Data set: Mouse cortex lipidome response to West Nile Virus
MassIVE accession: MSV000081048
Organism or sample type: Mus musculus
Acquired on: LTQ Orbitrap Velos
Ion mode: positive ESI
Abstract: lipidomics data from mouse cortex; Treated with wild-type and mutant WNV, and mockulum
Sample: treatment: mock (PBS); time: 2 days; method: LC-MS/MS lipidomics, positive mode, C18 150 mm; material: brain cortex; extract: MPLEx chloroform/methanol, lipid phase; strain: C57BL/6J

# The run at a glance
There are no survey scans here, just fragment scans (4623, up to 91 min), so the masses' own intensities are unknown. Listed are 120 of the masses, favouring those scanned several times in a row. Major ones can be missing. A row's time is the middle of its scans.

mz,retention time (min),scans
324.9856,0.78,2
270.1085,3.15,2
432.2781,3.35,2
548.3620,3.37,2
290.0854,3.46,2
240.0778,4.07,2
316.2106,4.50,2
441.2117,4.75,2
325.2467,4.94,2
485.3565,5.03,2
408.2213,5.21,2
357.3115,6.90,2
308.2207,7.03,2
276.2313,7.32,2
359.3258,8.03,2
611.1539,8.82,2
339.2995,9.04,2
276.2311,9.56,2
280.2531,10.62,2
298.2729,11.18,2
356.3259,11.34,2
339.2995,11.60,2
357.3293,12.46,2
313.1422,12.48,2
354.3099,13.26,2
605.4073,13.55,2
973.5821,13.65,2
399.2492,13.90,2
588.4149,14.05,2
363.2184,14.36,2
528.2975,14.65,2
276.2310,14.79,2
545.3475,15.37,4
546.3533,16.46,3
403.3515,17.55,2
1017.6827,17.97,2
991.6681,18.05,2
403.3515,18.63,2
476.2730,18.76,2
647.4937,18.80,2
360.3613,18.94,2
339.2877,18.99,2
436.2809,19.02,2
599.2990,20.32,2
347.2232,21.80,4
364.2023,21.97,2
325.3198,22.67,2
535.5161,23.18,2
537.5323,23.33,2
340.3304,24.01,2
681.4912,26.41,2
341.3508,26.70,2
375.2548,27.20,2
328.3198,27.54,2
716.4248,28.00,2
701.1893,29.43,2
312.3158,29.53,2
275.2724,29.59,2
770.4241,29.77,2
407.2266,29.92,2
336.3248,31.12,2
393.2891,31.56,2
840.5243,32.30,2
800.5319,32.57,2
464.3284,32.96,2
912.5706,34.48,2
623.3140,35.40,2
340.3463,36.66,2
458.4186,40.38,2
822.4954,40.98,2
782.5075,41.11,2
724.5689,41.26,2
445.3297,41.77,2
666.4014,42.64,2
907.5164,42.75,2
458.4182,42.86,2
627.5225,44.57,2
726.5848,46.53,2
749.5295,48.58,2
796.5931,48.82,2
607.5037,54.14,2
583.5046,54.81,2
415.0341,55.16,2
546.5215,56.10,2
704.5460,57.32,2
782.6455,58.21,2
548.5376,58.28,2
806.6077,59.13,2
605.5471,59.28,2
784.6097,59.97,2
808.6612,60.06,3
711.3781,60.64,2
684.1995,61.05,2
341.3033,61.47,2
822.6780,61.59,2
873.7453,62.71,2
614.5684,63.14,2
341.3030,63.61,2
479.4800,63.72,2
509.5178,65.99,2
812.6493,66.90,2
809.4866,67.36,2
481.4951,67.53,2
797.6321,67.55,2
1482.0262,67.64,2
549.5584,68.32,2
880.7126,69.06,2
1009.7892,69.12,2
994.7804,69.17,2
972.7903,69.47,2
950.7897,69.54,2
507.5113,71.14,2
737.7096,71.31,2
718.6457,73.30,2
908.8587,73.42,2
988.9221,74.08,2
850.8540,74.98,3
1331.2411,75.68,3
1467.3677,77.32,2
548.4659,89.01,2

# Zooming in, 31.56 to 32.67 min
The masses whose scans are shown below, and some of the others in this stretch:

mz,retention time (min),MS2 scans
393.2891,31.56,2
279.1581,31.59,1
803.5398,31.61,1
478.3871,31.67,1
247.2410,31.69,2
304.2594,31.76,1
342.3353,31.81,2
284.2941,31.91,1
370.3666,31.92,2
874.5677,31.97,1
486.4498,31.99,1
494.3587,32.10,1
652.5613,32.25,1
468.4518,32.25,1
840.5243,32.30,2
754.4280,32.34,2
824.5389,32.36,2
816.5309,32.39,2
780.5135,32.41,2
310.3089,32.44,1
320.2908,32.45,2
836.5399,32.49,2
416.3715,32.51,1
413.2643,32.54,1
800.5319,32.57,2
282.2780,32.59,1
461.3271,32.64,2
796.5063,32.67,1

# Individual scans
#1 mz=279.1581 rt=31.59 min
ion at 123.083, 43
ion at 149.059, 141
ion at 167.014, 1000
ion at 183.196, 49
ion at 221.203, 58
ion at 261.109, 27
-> The ion is C16H23O4+. A better scan would help confirm this. Much of the strong signal is not assigned to this ion.

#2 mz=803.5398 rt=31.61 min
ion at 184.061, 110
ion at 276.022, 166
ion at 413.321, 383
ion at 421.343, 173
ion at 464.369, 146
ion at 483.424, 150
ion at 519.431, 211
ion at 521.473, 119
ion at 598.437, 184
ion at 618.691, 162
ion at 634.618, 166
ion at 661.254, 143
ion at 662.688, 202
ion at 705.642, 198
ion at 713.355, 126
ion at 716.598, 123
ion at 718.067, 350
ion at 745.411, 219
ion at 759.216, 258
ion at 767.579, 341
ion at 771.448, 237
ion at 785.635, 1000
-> Best ion formula, uncertain: C48H76NaO8+. A better scan would help confirm this.

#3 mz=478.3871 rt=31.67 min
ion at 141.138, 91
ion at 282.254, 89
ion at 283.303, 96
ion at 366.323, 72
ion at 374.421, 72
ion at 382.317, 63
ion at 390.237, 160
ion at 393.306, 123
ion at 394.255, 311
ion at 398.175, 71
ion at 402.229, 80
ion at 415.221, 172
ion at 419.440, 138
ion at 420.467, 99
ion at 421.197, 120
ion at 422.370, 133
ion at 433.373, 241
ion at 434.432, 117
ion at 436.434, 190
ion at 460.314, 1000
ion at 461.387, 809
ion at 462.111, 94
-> Best ion formula, uncertain: C29H52NO4+.

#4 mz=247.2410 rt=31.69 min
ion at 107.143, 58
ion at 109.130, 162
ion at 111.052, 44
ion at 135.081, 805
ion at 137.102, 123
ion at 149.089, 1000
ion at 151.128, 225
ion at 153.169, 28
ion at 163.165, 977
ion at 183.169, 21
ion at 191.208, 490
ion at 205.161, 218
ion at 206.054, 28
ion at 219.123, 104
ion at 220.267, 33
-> The ion is C18H31+. A better scan would help confirm this. Much of the strong signal is not assigned to this ion.

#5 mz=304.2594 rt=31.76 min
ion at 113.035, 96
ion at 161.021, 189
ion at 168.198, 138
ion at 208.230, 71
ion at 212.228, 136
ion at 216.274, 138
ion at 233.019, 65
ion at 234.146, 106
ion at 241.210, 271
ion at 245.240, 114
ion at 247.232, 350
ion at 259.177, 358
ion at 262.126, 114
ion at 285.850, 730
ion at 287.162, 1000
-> The ion is C18H35NNaO+. This ion alone may not settle the call.

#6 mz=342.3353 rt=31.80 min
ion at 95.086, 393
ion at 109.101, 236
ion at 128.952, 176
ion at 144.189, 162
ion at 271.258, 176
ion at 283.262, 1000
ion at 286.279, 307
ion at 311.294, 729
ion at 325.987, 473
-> Best ion formula, uncertain: C21H44NO2+.
Peaks: 311.294 = C20H39O2+ (CH5N lost); 283.262 = C18H35O2+ (C3H9N lost); 109.101 = C8H13+; 95.086 = C7H11+

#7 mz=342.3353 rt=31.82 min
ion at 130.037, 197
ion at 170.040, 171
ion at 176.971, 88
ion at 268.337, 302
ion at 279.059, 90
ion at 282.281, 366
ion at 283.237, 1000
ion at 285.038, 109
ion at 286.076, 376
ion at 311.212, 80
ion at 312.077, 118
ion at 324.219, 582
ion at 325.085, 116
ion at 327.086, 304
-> Best ion formula, uncertain: C21H44NO2+.

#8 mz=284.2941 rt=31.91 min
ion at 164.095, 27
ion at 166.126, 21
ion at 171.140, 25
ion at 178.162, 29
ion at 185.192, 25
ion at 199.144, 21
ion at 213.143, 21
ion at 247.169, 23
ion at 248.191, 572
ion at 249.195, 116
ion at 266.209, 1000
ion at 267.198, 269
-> Best ion formula, uncertain: C18H38NO+. Much of the strong signal is not assigned to this ion.

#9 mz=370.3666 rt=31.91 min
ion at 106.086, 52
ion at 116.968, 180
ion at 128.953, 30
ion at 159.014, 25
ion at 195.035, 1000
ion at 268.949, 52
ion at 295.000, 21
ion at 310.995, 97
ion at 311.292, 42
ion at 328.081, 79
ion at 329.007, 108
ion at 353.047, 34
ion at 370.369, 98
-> Best ion formula, uncertain: C23H48NO2+. A better scan would help confirm this. Much of the strong signal is not assigned to this ion.

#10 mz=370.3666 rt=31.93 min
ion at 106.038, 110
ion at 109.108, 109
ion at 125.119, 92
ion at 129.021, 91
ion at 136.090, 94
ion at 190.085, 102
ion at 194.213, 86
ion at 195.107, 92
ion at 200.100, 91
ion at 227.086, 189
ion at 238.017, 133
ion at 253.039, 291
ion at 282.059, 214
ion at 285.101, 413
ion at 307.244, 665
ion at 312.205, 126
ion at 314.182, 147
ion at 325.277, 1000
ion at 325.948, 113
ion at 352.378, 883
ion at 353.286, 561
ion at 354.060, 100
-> Best ion formula, uncertain: C23H48NO2+. Much of the strong signal is not assigned to this ion.

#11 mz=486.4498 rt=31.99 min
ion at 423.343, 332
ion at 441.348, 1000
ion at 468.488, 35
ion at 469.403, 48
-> Best ion formula, uncertain: C29H60NO4+. A better scan would help confirm this. Much of the strong signal is not assigned to this ion.

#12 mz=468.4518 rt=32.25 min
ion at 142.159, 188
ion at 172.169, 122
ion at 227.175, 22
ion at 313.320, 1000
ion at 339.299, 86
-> Best ion formula, uncertain: C28H58N3O2+. Class: Carboxylic acids and derivatives.
Peaks: 339.299 = C20H39N2O2+; 313.320 = C19H41N2O+; 172.169 = C10H22NO+; 142.159 = C9H20N+

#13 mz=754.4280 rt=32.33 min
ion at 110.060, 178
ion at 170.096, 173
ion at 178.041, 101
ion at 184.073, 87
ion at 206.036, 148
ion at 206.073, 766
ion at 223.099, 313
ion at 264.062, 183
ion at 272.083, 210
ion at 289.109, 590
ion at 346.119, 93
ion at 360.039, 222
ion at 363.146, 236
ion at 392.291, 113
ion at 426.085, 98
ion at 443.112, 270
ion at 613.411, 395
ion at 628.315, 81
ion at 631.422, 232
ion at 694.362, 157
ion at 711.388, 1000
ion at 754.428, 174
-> Mass differences fit C2H8NO4P to 613.411. By mass alone: 170.096 C12H12N+, 110.060 C6H8NO+.

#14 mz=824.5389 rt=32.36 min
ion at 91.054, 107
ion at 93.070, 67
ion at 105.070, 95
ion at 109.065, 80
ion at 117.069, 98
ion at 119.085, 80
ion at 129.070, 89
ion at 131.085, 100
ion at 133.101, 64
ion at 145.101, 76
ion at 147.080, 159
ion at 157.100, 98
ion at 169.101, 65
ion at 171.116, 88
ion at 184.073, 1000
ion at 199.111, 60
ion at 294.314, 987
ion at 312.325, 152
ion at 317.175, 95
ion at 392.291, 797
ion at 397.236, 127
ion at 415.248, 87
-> The ion is C45H79NO10P+. Class: Glycerophospholipids.
Peaks: 415.248 = C25H35O5+; 392.291 = C20H43NO4P+; 317.175 = C19H25O4+; 312.325 = C20H42NO+; 294.314 = C20H40N+; 199.111 = C14H15O+; 184.073 = C5H15NO4P+; 171.116 = C13H15+; 169.101 = C13H13+; 157.100 = C12H13+; 147.080 = C10H11O+; 145.101 = C11H13+; 133.101 = C10H13+; 131.085 = C10H11+; 129.070 = C10H9+; 119.085 = C9H11+; 117.069 = C9H9+; 109.065 = C7H9O+; 105.070 = C8H9+; 93.070 = C7H9+; 91.054 = C7H7+

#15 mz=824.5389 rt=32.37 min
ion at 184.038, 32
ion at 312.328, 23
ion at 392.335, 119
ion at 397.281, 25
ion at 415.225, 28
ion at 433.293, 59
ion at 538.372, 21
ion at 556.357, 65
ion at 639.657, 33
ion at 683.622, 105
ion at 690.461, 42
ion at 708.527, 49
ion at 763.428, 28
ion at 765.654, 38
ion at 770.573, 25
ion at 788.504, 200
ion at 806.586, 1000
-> The ion is C45H79NO10P+. A better scan would help confirm this. Much of the strong signal is not assigned to this ion.

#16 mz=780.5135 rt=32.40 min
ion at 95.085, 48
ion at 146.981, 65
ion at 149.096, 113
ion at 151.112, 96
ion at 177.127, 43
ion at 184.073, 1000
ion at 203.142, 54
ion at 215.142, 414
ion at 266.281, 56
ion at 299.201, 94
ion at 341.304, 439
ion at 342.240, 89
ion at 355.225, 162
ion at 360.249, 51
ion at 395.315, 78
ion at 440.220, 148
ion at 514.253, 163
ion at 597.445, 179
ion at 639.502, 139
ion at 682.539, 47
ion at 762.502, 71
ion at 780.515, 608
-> Best ion formula, uncertain: C43H75NO9P+.
Peaks: 780.515 = C43H75NO9P+ (precursor); 762.502 = C43H73NO8P+ (H2O lost); 682.539 = C43H72NO5+ (H3PO4 lost); 514.253 = C25H41NO8P+; 440.220 = C22H35NO6P+; 395.315 = C24H43O4+; 341.304 = C21H41O3+; 299.201 = C20H27O2+; 215.142 = C15H19O+; 203.142 = C14H19O+; 184.073 = C5H15NO4P+; 177.127 = C12H17O+; 151.112 = C10H15O+; 149.096 = C10H13O+; 95.085 = C7H11+

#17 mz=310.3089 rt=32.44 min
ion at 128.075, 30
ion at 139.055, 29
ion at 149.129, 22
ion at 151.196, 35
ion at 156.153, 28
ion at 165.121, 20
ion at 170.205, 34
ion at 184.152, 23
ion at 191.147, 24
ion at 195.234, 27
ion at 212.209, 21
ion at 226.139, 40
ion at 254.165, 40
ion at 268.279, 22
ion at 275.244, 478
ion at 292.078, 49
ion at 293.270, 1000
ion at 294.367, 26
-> Best ion formula, uncertain: C20H40NO+.

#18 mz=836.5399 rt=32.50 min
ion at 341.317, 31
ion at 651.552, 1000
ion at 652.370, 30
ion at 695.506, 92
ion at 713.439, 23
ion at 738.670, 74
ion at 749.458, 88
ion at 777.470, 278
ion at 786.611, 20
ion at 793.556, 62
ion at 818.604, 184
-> The ion is C46H79NO10P+. Class: Glycerophospholipids. A better scan would help confirm this.
Peaks: 777.470 = C43H70O10P+ (C3H9N lost); 651.552 = C40H75O6+

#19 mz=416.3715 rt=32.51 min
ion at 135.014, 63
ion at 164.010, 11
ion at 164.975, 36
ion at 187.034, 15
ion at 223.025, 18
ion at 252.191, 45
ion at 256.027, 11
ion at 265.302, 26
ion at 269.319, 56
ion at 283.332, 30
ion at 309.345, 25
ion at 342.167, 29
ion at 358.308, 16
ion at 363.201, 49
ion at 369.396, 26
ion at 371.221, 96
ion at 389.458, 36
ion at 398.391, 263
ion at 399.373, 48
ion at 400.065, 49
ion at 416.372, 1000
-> Best ion formula, uncertain: C24H50NO4+. A better scan would help confirm this.

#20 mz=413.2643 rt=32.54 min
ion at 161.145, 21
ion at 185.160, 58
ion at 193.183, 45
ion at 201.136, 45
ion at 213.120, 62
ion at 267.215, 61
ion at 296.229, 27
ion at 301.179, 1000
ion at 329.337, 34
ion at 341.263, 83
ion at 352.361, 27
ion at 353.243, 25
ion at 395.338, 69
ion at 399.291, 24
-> Best ion formula, uncertain: C24H38NaO4+.
Peaks: 301.179 = C19H25O3+

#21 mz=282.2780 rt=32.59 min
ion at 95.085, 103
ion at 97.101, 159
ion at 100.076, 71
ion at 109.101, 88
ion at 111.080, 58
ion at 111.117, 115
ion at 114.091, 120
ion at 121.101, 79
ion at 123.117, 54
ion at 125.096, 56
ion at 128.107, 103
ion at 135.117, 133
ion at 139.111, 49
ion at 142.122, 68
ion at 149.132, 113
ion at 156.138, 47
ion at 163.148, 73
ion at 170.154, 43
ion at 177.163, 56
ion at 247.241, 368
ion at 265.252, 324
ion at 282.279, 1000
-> A weak lead: FA 18:1 amide, C18H35NO, [M+H]+.
Peaks: 282.279 = C18H36NO+ (precursor); 265.252 = C18H33O+ (NH3 lost); 247.241 = C18H31+ (H2O + NH3 lost); 170.154 = C10H20NO+; 156.138 = C9H18NO+; 149.132 = C11H17+; 142.122 = C8H16NO+; 139.111 = C9H15O+; 135.117 = C10H15+; 128.107 = C7H14NO+; 125.096 = C8H13O+; 123.117 = C9H15+; 121.101 = C9H13+; 114.091 = C6H12NO+; 111.117 = C8H15+; 111.080 = C7H11O+; 109.101 = C8H13+; 100.076 = C5H10NO+; 97.101 = C7H13+; 95.085 = C7H11+

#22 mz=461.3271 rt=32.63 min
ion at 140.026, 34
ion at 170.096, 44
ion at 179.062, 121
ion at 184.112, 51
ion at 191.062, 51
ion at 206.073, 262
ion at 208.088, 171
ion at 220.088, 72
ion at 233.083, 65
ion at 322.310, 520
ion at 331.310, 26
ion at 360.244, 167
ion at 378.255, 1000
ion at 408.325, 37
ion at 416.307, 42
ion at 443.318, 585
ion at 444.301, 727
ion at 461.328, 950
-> Mass differences fit NH3 to 444.301, H2O to 443.318. Ranked ion formulas (unconfirmed): C28H46ClN2O+ 0.58. If right, neutral C28H45ClN2O, [M+H]+. Under C28H46ClN2O+: assigned ions: 444.301 C28H43ClNO+, 443.318 C28H44ClN2+, 416.307 C27H43ClN+, 378.255 C23H37ClNO+, 360.244 C23H35ClN+, 322.310 C21H40NO+, 233.083 C13H14ClN2+, 220.088 C13H15ClN+, 208.088 C12H15ClN+, 206.073 C12H13ClN+, 191.062 C12H12Cl+, 184.112 C13H14N+, 179.062 C11H12Cl+, 170.096 C12H12N+.

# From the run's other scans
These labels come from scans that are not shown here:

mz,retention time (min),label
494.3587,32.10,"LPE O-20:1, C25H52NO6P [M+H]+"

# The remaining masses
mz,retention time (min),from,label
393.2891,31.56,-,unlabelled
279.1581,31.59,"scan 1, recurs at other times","probably C16H23O4+ (the spectrum may be mixed) (perhaps background, or a peak's tail)"
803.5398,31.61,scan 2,tentatively C48H76NaO8+
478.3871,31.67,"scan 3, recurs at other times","tentatively C29H52NO4+ (perhaps background, or a peak's tail)"
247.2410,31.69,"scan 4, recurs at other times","probably C18H31+ (the spectrum may be mixed) (perhaps background, or a peak's tail)"
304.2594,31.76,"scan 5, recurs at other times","probably C18H35NNaO+ (perhaps background, or a peak's tail)"
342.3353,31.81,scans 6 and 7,tentatively C21H44NO2+
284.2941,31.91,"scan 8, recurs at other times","tentatively C18H38NO+ (the spectrum may be mixed) (perhaps background, or a peak's tail)"
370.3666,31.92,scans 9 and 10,tentatively C23H48NO2+ (the spectrum may be mixed)
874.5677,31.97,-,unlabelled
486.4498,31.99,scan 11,tentatively C29H60NO4+ (the spectrum may be mixed)
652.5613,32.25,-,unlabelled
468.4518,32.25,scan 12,tentatively C28H58N3O2+
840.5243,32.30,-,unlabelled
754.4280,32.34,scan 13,unlabelled
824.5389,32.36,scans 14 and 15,C45H79NO10P+
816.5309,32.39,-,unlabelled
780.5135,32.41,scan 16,tentatively C43H75NO9P+
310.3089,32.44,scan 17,tentatively C20H40NO+
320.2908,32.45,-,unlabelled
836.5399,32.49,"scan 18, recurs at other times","probably C46H79NO10P+ (perhaps background, or a peak's tail)"
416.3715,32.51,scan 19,tentatively C24H50NO4+
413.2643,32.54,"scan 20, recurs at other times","tentatively C24H38NaO4+ (perhaps background, or a peak's tail)"
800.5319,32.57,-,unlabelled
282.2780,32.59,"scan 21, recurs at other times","tentatively FA 18:1 amide, C18H35NO [M+H]+, usually a lab contaminant (perhaps background, or a peak's tail)"
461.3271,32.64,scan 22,unlabelled
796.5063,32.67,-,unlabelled